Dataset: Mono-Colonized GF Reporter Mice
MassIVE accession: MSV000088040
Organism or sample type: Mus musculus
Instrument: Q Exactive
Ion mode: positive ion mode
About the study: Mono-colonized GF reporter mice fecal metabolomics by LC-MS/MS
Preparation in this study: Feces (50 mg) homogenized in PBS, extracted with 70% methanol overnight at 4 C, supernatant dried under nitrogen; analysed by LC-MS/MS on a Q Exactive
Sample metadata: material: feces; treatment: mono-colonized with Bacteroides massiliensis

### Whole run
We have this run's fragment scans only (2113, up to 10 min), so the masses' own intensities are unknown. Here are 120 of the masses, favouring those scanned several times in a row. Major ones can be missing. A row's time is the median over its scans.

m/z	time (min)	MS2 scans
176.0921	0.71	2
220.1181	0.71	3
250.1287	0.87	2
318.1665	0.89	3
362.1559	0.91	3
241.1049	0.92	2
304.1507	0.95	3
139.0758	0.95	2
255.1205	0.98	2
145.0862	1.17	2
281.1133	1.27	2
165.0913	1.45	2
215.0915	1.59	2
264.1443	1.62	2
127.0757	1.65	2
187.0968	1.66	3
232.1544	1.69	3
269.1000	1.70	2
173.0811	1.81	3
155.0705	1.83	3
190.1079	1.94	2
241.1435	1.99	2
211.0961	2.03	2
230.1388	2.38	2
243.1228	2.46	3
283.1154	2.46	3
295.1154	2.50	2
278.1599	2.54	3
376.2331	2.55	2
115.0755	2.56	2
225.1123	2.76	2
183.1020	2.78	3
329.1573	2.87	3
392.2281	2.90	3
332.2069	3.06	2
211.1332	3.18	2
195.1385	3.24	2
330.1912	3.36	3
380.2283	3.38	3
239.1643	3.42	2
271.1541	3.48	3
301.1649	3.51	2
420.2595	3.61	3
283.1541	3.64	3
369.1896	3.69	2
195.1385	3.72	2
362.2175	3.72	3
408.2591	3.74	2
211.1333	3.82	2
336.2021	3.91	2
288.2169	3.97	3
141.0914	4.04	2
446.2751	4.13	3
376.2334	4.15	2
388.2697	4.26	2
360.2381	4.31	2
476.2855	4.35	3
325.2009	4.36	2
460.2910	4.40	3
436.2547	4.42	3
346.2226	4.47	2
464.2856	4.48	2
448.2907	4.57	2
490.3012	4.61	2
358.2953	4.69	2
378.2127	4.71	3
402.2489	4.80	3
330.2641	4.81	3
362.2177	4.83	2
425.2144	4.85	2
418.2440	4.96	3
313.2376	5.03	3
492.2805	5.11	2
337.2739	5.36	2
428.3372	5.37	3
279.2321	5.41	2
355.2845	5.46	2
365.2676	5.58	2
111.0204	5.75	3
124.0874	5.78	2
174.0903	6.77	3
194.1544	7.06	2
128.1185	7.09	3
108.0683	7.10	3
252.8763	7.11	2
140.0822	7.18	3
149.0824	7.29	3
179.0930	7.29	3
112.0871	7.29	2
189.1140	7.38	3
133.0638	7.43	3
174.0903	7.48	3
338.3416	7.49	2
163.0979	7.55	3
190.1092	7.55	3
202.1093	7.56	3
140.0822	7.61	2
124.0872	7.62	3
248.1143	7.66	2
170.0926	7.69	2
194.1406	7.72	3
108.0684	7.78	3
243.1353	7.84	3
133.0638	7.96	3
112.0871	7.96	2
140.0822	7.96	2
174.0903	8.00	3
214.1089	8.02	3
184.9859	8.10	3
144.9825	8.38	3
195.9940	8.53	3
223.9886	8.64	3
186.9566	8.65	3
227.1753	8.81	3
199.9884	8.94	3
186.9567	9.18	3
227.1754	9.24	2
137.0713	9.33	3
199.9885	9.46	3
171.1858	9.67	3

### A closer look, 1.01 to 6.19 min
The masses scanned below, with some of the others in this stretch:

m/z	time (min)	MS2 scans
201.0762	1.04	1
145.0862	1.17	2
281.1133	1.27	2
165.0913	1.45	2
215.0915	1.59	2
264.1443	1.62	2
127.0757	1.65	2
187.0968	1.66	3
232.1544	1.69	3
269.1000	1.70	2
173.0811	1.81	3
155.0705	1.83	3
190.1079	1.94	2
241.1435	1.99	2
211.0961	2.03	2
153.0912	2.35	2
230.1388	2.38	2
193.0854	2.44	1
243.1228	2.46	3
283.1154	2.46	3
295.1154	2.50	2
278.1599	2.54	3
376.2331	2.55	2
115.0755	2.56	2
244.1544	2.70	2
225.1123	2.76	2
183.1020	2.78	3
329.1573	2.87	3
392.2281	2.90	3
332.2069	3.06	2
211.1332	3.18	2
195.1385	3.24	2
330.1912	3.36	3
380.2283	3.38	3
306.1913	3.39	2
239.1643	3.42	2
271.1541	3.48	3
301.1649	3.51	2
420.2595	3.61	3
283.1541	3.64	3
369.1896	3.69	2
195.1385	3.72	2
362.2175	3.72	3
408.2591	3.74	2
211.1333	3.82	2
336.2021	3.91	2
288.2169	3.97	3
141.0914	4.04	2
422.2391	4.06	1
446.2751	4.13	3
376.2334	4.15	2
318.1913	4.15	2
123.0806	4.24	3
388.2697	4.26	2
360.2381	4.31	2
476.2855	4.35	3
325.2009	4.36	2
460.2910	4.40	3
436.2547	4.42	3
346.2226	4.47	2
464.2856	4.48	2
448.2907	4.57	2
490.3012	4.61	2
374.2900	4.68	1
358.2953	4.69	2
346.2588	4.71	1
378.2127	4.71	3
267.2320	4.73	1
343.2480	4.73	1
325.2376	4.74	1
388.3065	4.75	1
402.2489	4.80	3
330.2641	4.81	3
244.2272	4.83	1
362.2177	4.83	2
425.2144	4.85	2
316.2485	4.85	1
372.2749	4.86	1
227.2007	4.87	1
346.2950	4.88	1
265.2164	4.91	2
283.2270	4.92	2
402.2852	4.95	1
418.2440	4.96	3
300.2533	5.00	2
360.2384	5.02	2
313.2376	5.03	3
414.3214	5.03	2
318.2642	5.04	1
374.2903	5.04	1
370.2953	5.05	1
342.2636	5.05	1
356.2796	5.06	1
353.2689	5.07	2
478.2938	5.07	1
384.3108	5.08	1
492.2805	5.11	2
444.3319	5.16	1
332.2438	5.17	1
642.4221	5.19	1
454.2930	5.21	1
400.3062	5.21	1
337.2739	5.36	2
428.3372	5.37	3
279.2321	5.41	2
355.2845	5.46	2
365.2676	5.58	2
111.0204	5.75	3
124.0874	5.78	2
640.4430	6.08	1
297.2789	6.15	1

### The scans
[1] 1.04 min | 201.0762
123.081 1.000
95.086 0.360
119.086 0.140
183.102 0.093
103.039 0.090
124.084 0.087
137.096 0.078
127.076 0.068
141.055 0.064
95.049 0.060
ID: Ion formula probably C9H13O5+. (p = 0.69).
Fragment ions: 95.049: C6H7O+ | 95.086: C7H11+ | 103.039: C4H7O3+ | 127.076: C7H11O2+ | 141.055: C7H9O3+

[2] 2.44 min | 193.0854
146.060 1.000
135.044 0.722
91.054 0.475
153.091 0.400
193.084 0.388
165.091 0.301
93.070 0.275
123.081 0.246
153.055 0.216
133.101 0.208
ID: Ion formula probably C11H13O3+. This ion alone may not settle the call. (p = 0.85).
Fragment ions: 91.054: C7H7+ | 93.070: C7H9+ | 135.044: C8H7O2+ | 153.055: C8H9O3+ | 165.091: C10H13O2+ | 193.084: precursor

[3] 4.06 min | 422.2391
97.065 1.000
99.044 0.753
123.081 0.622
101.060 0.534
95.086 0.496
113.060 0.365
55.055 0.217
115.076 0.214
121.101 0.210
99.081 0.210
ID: Likely formula C19H32O9 ([M+NH4]+, ion C19H36NO9+). (p = 0.82).
Fragment ions: 55.055: C4H7+ | 95.086: C7H11+ | 97.065: C6H9O+ | 99.044: C5H7O2+ | 99.081: C6H11O+ | 101.060: C5H9O2+ | 113.060: C6H9O2+ | 115.076: C6H11O2+

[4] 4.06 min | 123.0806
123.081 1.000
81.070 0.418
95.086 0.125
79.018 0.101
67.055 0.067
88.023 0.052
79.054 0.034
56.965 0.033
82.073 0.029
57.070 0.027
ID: Likely formula C8H10O ([M+H]+, ion C8H11O+). (p = 0.83).
Fragment ions: 57.070: C4H9+ | 67.055: C5H7+ | 79.018: C5H3O+ | 79.054: C6H7+ | 81.070: C6H9+ | 95.086: C7H11+

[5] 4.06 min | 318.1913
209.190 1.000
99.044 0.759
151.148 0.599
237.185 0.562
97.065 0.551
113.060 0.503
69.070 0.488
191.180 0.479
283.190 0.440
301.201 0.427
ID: Ion formula probably C15H28NO6+. A better scan would help confirm this. (p = 0.72).
Fragment ions: 69.070: C5H9+ | 97.065: C6H9O+ | 99.044: C5H7O2+ | 113.060: C6H9O2+ | 151.148: C11H19+ | 191.180: C14H23+ | 209.190: C14H25O+

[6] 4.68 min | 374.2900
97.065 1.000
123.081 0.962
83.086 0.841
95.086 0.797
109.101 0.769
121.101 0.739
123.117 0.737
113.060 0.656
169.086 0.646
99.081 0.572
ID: Likely formula C20H36O5 ([M+NH4]+, ion C20H40NO5+). (p = 0.96).
Fragment ions: 83.086: C6H11+ | 95.086: C7H11+ | 97.065: C6H9O+ | 99.081: C6H11O+ | 109.101: C8H13+ | 113.060: C6H9O2+ | 123.117: C9H15+ | 169.086: C9H13O3+

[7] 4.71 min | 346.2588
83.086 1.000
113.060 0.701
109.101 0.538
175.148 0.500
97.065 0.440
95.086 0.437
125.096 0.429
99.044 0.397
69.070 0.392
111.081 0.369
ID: Likely formula C18H32O5 ([M+NH4]+, ion C18H36NO5+). (p = 0.92).
Fragment ions: 69.070: C5H9+ | 83.086: C6H11+ | 95.086: C7H11+ | 97.065: C6H9O+ | 99.044: C5H7O2+ | 109.101: C8H13+ | 111.081: C7H11O+ | 113.060: C6H9O2+ | 125.096: C8H13O+ | 175.148: C13H19+

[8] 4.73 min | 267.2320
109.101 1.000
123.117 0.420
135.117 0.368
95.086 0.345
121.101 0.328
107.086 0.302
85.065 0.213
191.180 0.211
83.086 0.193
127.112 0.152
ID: Likely formula C17H30O2 ([M+H]+, ion C17H31O2+). (p = 0.80).
Fragment ions: 83.086: C6H11+ | 85.065: C5H9O+ | 95.086: C7H11+ | 107.086: C8H11+ | 109.101: C8H13+ | 123.117: C9H15+ | 127.112: C8H15O+ | 135.117: C10H15+ | 191.180: C14H23+

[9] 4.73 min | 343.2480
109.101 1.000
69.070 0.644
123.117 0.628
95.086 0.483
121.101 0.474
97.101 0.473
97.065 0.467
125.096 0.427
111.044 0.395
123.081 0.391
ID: Likely formula C19H34O5 ([M+H]+, ion C19H35O5+). (p = 0.91).
Chance of each structure for C19H34O5 [M+H]+: 2,2,14,14-tetramethyl-8-oxopentadecanedioic acid, CC(C)(CCCCCC(=O)CCCCCC(C)(C)C(=O)O)C(=O)O 0.28 | none of these 0.72
Fragment ions: 69.070: C5H9+ | 95.086: C7H11+ | 97.065: C6H9O+ | 97.101: C7H13+ | 109.101: C8H13+ | 111.044: C6H7O2+ | 123.117: C9H15+ | 125.096: C8H13O+

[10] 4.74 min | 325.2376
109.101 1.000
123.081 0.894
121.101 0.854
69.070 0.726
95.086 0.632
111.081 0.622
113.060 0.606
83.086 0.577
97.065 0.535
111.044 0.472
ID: Comes out with scan 9, and the two masses fit one molecule, C19H34O5, as [M+H]+ there and [M+H-H2O]+ here. So this ion is probably C19H33O4+.
Fragment ions: 69.070: C5H9+ | 83.086: C6H11+ | 95.086: C7H11+ | 97.065: C6H9O+ | 109.101: C8H13+ | 111.044: C6H7O2+ | 111.081: C7H11O+ | 113.060: C6H9O2+

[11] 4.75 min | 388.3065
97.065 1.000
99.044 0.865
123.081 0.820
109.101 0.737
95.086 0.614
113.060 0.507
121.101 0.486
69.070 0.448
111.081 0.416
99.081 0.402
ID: Likely formula C21H38O5 ([M+NH4]+, ion C21H42NO5+). (p = 0.95).
Fragment ions: 69.070: C5H9+ | 95.086: C7H11+ | 97.065: C6H9O+ | 99.044: C5H7O2+ | 99.081: C6H11O+ | 109.101: C8H13+ | 111.081: C7H11O+ | 113.060: C6H9O2+

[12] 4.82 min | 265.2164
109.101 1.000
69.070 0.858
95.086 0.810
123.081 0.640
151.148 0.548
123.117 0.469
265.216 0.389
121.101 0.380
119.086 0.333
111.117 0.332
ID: The ion is C17H29O2+. (p = 1.00).
Fragment ions: 69.070: C5H9+ | 95.086: C7H11+ | 109.101: C8H13+ | 111.117: C8H15+ | 119.086: C9H11+ | 123.117: C9H15+ | 151.148: C11H19+ | 265.216: precursor

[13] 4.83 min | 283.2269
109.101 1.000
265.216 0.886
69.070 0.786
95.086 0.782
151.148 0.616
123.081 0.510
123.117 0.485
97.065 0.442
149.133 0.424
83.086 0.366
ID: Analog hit: FA 16:1 | [M+H-H2O]+ | delta +46.0055 | +CH2O2. That gives C17H31O3+. The formula is firmer than the structure.
Fragment ions: 69.070: C5H9+ | 83.086: C6H11+ | 95.086: C7H11+ | 97.065: C6H9O+ | 109.101: C8H13+ | 123.117: C9H15+ | 149.133: C11H17+ | 265.216: C17H29O2+

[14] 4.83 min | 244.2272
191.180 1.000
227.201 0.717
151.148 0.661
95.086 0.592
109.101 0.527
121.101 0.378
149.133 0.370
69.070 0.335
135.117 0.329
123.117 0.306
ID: The ion is C14H30NO2+. (p = 1.00).
Fragment ions: 69.070: C5H9+ | 95.086: C7H11+ | 109.101: C8H13+ | 123.117: C9H15+ | 149.133: C11H17+ | 151.148: C11H19+ | 191.180: C14H23+ | 227.201: C14H27O2+

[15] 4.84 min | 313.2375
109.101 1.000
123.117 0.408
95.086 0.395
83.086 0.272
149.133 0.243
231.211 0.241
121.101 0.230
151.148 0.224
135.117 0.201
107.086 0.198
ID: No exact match. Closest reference: FA 16:1 ([M+H]+ 255.2319), shifted by +58.0055 (+C2H2O2). So [M+H]+ of C18H32O4. Treat the relationship as a lead only.
Fragment ions: 83.086: C6H11+ | 95.086: C7H11+ | 107.086: C8H11+ | 109.101: C8H13+ | 123.117: C9H15+ | 135.117: C10H15+ | 149.133: C11H17+ | 151.148: C11H19+

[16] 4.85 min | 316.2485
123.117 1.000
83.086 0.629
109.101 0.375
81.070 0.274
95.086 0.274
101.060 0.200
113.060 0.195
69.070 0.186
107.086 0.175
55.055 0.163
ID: Likely formula C17H30O4 ([M+NH4]+, ion C17H34NO4+). (p = 0.99).
Fragment ions: 55.055: C4H7+ | 69.070: C5H9+ | 81.070: C6H9+ | 83.086: C6H11+ | 95.086: C7H11+ | 101.060: C5H9O2+ | 107.086: C8H11+ | 109.101: C8H13+ | 113.060: C6H9O2+ | 123.117: C9H15+

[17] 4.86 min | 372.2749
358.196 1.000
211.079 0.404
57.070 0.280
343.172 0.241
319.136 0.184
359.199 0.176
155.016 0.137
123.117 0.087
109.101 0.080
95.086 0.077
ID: Ion formula probably C20H38NO5+. Much of the strong signal is not assigned to this ion.

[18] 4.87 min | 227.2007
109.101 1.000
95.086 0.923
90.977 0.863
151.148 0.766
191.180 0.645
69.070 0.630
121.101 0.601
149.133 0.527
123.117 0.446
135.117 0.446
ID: Likely formula C14H26O2 ([M+H]+, ion C14H27O2+). (p = 0.95).
Fragment ions: 69.070: C5H9+ | 95.086: C7H11+ | 109.101: C8H13+ | 123.117: C9H15+ | 149.133: C11H17+ | 151.148: C11H19+ | 191.180: C14H23+

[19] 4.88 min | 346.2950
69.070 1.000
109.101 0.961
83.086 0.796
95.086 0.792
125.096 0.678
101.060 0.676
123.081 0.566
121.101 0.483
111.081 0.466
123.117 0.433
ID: Likely formula C19H36O4 ([M+NH4]+, ion C19H40NO4+). (p = 0.94).
Fragment ions: 69.070: C5H9+ | 83.086: C6H11+ | 95.086: C7H11+ | 101.060: C5H9O2+ | 109.101: C8H13+ | 111.081: C7H11O+ | 123.117: C9H15+ | 125.096: C8H13O+

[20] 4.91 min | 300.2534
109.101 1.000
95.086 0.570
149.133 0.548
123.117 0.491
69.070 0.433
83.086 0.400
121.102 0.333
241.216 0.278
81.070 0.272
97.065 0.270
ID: Likely formula C17H30O3 ([M+NH4]+, ion C17H34NO3+). (p = 0.98).
Fragment ions: 69.070: C5H9+ | 81.070: C6H9+ | 83.086: C6H11+ | 95.086: C7H11+ | 97.065: C6H9O+ | 109.101: C8H13+ | 123.117: C9H15+ | 149.133: C11H17+ | 241.216: C15H29O2+

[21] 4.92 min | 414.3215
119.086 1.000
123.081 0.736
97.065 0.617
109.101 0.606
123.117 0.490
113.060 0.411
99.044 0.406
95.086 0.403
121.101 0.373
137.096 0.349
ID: The ion is C23H44NO5+. (p = 0.99).
Fragment ions: 95.086: C7H11+ | 97.065: C6H9O+ | 99.044: C5H7O2+ | 109.101: C8H13+ | 113.060: C6H9O2+ | 119.086: C9H11+ | 123.117: C9H15+

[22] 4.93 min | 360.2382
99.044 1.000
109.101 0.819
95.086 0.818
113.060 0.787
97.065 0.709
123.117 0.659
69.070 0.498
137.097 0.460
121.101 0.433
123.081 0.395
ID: Likely formula C18H30O6 ([M+NH4]+, ion C18H34NO6+). (p = 0.91).
Fragment ions: 69.070: C5H9+ | 95.086: C7H11+ | 97.065: C6H9O+ | 99.044: C5H7O2+ | 109.101: C8H13+ | 113.060: C6H9O2+ | 123.117: C9H15+

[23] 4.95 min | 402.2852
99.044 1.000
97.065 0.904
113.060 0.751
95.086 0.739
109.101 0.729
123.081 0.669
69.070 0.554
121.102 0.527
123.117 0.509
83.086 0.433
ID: Likely formula C21H36O6 ([M+NH4]+, ion C21H40NO6+). (p = 0.90).
Fragment ions: 69.070: C5H9+ | 83.086: C6H11+ | 95.086: C7H11+ | 97.065: C6H9O+ | 99.044: C5H7O2+ | 109.101: C8H13+ | 113.060: C6H9O2+ | 123.117: C9H15+

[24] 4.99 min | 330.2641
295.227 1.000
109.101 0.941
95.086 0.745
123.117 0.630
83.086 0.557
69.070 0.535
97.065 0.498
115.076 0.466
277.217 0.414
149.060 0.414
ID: The ion is C18H36NO4+. (p = 1.00).
Fragment ions: 69.070: C5H9+ | 83.086: C6H11+ | 95.086: C7H11+ | 97.065: C6H9O+ | 109.101: C8H13+ | 115.076: C6H11O2+ | 123.117: C9H15+ | 149.060: C9H9O2+ | 277.217: C18H29O2+ | 295.227: C18H31O3+

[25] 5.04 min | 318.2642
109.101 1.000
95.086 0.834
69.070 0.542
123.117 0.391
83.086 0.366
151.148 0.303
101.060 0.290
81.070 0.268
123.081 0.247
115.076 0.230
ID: Likely formula C17H32O4 ([M+NH4]+, ion C17H36NO4+). (p = 0.96).
Fragment ions: 69.070: C5H9+ | 81.070: C6H9+ | 83.086: C6H11+ | 95.086: C7H11+ | 101.060: C5H9O2+ | 109.101: C8H13+ | 115.076: C6H11O2+ | 123.117: C9H15+ | 151.148: C11H19+

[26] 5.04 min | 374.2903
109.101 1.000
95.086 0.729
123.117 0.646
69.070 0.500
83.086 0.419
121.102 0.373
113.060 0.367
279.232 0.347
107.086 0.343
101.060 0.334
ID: Likely formula C20H36O5 ([M+NH4]+, ion C20H40NO5+). (p = 0.94).
Fragment ions: 69.070: C5H9+ | 83.086: C6H11+ | 95.086: C7H11+ | 101.060: C5H9O2+ | 107.086: C8H11+ | 109.101: C8H13+ | 113.060: C6H9O2+ | 123.117: C9H15+ | 279.232: C18H31O2+

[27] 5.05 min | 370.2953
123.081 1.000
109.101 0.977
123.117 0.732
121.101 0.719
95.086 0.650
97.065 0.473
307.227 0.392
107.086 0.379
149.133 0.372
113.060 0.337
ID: The ion is C21H40NO4+. (p = 1.00).
Fragment ions: 95.086: C7H11+ | 97.065: C6H9O+ | 107.086: C8H11+ | 109.101: C8H13+ | 113.060: C6H9O2+ | 123.117: C9H15+ | 149.133: C11H17+ | 307.227: C19H31O3+

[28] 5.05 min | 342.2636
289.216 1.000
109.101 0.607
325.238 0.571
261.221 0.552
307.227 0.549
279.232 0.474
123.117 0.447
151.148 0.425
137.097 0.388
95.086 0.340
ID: Likely formula C19H32O4 ([M+NH4]+, ion C19H36NO4+). (p = 0.99).
Fragment ions: 95.086: C7H11+ | 109.101: C8H13+ | 123.117: C9H15+ | 151.148: C11H19+ | 261.221: C18H29O+ | 279.232: C18H31O2+ | 289.216: C19H29O2+ | 307.227: C19H31O3+ | 325.238: C19H33O4+

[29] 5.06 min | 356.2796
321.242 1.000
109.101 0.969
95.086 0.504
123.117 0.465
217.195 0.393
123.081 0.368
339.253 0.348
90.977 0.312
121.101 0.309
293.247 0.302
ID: The ion is C20H38NO4+. (p = 1.00).
Fragment ions: 95.086: C7H11+ | 109.101: C8H13+ | 123.117: C9H15+ | 293.247: C19H33O2+ | 321.242: C20H33O3+ | 339.253: C20H35O4+

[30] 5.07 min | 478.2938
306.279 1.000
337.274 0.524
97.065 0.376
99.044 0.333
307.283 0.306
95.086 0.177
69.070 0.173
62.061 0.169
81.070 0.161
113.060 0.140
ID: lysophosphatidylethanolamine; LPE 18:2; C23H44NO7P; [M+H]+.
Fragment ions: 62.061: C2H8NO+ | 69.070: C5H9+ | 81.070: C6H9+ | 95.086: C7H11+ | 97.065: C6H9O+ | 99.044: C5H7O2+ | 113.060: C6H9O2+ | 306.279: C20H36NO+ | 337.274: C21H37O3+

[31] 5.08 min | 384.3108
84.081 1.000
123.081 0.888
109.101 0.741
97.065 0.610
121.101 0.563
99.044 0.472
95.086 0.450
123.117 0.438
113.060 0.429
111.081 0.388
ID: Ion formula probably C22H42NO4+. (p = 0.66).
Fragment ions: 95.086: C7H11+ | 97.065: C6H9O+ | 99.044: C5H7O2+ | 109.101: C8H13+ | 111.081: C7H11O+ | 113.060: C6H9O2+ | 123.117: C9H15+

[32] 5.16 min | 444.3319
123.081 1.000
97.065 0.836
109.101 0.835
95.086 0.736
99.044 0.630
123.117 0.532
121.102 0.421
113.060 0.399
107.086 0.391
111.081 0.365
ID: Likely formula C24H42O6 ([M+NH4]+, ion C24H46NO6+). (p = 0.94).
Fragment ions: 95.086: C7H11+ | 97.065: C6H9O+ | 99.044: C5H7O2+ | 107.086: C8H11+ | 109.101: C8H13+ | 111.081: C7H11O+ | 113.060: C6H9O2+ | 123.117: C9H15+

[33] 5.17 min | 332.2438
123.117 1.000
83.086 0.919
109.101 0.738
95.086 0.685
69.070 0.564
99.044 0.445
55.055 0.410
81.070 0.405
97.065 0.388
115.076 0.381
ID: Likely formula C17H30O5 ([M+NH4]+, ion C17H34NO5+). (p = 0.93).
Fragment ions: 55.055: C4H7+ | 69.070: C5H9+ | 81.070: C6H9+ | 83.086: C6H11+ | 95.086: C7H11+ | 97.065: C6H9O+ | 99.044: C5H7O2+ | 109.101: C8H13+ | 115.076: C6H11O2+ | 123.117: C9H15+

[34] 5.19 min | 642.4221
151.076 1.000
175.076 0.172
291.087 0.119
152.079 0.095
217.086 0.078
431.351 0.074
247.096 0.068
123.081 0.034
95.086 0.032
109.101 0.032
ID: Likely formula C34H56O10 ([M+NH4]+, ion C34H60NO10+). (p = 0.94).
Fragment ions: 151.076: C9H11O2+ | 175.076: C11H11O2+ | 217.086: C13H13O3+ | 247.096: C14H15O4+ | 291.087: C15H15O6+ | 431.351: C28H47O3+

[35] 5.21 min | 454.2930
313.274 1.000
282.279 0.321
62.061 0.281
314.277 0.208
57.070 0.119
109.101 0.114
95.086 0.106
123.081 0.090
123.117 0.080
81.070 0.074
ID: LPE 16:0, C21H44NO7P, [M+H]+; lysophosphatidylethanolamine by its class-specific fragments.
Fragment ions: 57.070: C4H9+ | 62.061: C2H8NO+ | 81.070: C6H9+ | 95.086: C7H11+ | 109.101: C8H13+ | 123.117: C9H15+ | 282.279: C18H36NO+ | 313.274: C19H37O3+

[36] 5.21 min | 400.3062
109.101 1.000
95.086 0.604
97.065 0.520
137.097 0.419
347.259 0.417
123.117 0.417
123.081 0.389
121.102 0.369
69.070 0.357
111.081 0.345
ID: The ion is C22H42NO5+. (p = 1.00).
Fragment ions: 69.070: C5H9+ | 95.086: C7H11+ | 97.065: C6H9O+ | 109.101: C8H13+ | 111.081: C7H11O+ | 123.117: C9H15+ | 347.259: C22H35O3+

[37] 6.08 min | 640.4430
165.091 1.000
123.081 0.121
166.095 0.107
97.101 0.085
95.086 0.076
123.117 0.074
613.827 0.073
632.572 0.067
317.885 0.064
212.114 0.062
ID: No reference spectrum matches. Formula: undetermined. Fragments with one fitting formula: 123.117 C9H15+, 97.101 C7H13+, 95.086 C7H11+.

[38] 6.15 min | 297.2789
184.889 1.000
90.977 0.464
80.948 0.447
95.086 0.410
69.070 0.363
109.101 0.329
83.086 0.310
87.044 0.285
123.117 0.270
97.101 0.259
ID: Likely formula C19H36O2 ([M+H]+, ion C19H37O2+). (p = 0.76).
Fragment ions: 69.070: C5H9+ | 83.086: C6H11+ | 87.044: C4H7O2+ | 95.086: C7H11+ | 97.101: C7H13+ | 109.101: C8H13+ | 123.117: C9H15+

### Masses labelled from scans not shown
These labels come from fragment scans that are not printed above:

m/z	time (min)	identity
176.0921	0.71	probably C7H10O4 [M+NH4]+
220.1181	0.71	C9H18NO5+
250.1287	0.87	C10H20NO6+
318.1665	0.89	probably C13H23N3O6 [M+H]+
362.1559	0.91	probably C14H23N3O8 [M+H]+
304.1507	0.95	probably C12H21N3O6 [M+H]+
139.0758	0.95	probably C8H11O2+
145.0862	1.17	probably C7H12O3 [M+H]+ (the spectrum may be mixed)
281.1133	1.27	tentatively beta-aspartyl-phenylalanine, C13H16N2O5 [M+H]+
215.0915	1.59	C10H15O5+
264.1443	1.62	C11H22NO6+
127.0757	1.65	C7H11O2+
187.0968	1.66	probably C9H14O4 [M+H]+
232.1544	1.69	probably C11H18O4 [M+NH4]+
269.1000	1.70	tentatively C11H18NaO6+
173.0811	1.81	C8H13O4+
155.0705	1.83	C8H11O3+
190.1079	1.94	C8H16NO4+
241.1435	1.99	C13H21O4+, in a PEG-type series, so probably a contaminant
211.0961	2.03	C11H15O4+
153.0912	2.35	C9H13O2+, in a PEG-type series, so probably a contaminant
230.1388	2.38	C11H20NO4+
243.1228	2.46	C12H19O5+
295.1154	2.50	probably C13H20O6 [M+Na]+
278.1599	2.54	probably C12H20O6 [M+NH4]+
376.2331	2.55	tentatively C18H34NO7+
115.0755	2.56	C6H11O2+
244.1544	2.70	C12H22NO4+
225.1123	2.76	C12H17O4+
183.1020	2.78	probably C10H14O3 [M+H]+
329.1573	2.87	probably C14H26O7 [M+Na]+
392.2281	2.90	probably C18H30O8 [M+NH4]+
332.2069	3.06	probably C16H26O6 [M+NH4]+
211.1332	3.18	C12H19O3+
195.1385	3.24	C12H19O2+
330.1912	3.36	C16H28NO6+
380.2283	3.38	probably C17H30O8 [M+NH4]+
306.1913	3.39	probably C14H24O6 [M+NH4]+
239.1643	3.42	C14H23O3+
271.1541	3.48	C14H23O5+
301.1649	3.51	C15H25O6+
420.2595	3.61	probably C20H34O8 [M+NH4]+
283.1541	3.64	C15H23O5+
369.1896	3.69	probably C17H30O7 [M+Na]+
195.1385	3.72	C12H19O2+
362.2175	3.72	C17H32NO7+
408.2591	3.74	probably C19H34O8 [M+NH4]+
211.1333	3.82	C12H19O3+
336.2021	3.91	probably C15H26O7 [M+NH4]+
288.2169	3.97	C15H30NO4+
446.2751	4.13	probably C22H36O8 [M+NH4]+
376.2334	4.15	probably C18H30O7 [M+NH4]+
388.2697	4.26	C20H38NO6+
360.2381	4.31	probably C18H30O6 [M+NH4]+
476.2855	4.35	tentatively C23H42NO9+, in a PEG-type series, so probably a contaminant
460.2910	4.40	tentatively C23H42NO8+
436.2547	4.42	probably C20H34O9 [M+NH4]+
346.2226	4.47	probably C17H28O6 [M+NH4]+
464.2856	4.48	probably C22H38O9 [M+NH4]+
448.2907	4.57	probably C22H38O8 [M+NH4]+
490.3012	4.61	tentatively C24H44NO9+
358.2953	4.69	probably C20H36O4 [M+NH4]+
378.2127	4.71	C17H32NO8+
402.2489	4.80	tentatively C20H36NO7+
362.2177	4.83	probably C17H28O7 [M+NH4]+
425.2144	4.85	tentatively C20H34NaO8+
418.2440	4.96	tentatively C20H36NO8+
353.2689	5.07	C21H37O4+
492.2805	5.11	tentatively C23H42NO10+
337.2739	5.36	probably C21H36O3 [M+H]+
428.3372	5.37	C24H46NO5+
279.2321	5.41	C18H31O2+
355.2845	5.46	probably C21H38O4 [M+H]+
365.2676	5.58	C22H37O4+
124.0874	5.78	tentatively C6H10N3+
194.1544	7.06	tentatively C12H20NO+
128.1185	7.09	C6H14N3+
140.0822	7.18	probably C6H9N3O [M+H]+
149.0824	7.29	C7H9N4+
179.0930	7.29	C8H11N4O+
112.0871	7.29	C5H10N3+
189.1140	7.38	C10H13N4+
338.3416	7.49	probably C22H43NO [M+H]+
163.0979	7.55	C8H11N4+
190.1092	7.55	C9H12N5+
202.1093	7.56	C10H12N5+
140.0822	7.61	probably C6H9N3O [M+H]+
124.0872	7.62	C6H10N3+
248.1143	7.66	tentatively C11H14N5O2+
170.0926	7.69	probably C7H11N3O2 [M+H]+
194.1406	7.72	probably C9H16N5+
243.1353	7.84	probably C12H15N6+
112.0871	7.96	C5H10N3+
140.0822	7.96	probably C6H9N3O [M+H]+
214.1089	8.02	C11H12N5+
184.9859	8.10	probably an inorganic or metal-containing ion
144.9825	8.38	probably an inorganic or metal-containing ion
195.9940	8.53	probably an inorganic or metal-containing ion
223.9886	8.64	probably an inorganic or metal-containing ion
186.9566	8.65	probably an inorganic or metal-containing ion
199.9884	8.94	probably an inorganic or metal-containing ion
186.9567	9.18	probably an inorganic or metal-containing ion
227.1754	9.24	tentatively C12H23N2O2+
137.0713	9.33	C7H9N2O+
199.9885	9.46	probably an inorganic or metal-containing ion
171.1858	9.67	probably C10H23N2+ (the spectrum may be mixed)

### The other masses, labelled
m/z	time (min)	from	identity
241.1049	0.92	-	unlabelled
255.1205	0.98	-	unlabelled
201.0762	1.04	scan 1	tentatively C9H13O5+
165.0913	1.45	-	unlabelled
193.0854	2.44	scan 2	tentatively C11H13O3+
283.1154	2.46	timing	probably [M+Na]+ of the molecule that gives 278.1599 (C12H20O6)
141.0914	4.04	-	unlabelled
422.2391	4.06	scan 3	probably C19H32O9 [M+NH4]+
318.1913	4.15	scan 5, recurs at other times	tentatively C15H28NO6+ (perhaps background, or a peak's tail)
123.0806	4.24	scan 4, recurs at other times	probably C8H10O [M+H]+ (perhaps background, or a peak's tail)
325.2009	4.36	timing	probably [M+H-H2O]+ of the molecule that gives 360.2381 (C18H30O6)
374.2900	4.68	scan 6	probably C20H36O5 [M+NH4]+
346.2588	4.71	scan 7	probably C18H32O5 [M+NH4]+
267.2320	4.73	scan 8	probably C17H30O2 [M+H]+
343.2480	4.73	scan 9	probably C19H34O5 [M+H]+
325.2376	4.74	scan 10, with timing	probably [M+H-H2O]+ of the molecule that gives 343.2480 (C19H34O5)
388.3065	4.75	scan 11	probably C21H38O5 [M+NH4]+
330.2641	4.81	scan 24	C18H36NO4+
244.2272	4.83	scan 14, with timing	probably [M+NH4]+ of the molecule that gives 227.2007 (C14H26O2)
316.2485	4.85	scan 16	probably C17H30O4 [M+NH4]+
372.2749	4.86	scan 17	tentatively C20H38NO5+ (the spectrum may be mixed)
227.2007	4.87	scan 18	probably C14H26O2 [M+H]+
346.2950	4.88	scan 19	probably C19H36O4 [M+NH4]+
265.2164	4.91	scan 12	C17H29O2+
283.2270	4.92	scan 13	C17H31O3+
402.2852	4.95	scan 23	probably C21H36O6 [M+NH4]+
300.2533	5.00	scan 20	probably C17H30O3 [M+NH4]+
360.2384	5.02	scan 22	probably C18H30O6 [M+NH4]+
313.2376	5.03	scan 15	probably C18H32O4 [M+H]+
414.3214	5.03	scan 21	C23H44NO5+
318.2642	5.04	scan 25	probably C17H32O4 [M+NH4]+
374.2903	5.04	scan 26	probably C20H36O5 [M+NH4]+
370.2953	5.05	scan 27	C21H40NO4+
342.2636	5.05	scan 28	probably C19H32O4 [M+NH4]+
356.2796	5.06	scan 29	C20H38NO4+
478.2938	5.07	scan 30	LPE 18:2, C23H44NO7P [M+H]+
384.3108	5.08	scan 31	tentatively C22H42NO4+
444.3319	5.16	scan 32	probably C24H42O6 [M+NH4]+
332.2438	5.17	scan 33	probably C17H30O5 [M+NH4]+
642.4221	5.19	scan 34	probably C34H56O10 [M+NH4]+
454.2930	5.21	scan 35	LPE 16:0, C21H44NO7P [M+H]+
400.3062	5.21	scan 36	C22H42NO5+
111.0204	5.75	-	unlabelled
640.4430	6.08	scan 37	unlabelled
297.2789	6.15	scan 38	probably C19H36O2 [M+H]+
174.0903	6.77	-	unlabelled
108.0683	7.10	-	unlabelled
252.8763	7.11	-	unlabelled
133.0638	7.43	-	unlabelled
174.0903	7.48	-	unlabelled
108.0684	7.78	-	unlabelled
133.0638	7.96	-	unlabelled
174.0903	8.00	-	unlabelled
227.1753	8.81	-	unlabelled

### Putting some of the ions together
- At 2.54 min, 2 masses probably come from one molecule, C12H20O6: 278.1599 [M+NH4]+ and 283.1154 [M+Na]+.
- At 4.31 min, 2 masses probably come from one molecule, C18H30O6: 360.2381 [M+NH4]+ and 325.2009 [M+H-H2O]+.
- At 4.73 min, 2 masses probably come from one molecule, C19H34O5: 343.2480 [M+H]+ and 325.2376 [M+H-H2O]+.
- At 4.87 min, 2 masses probably come from one molecule, C14H26O2: 227.2007 [M+H]+ and 244.2272 [M+NH4]+.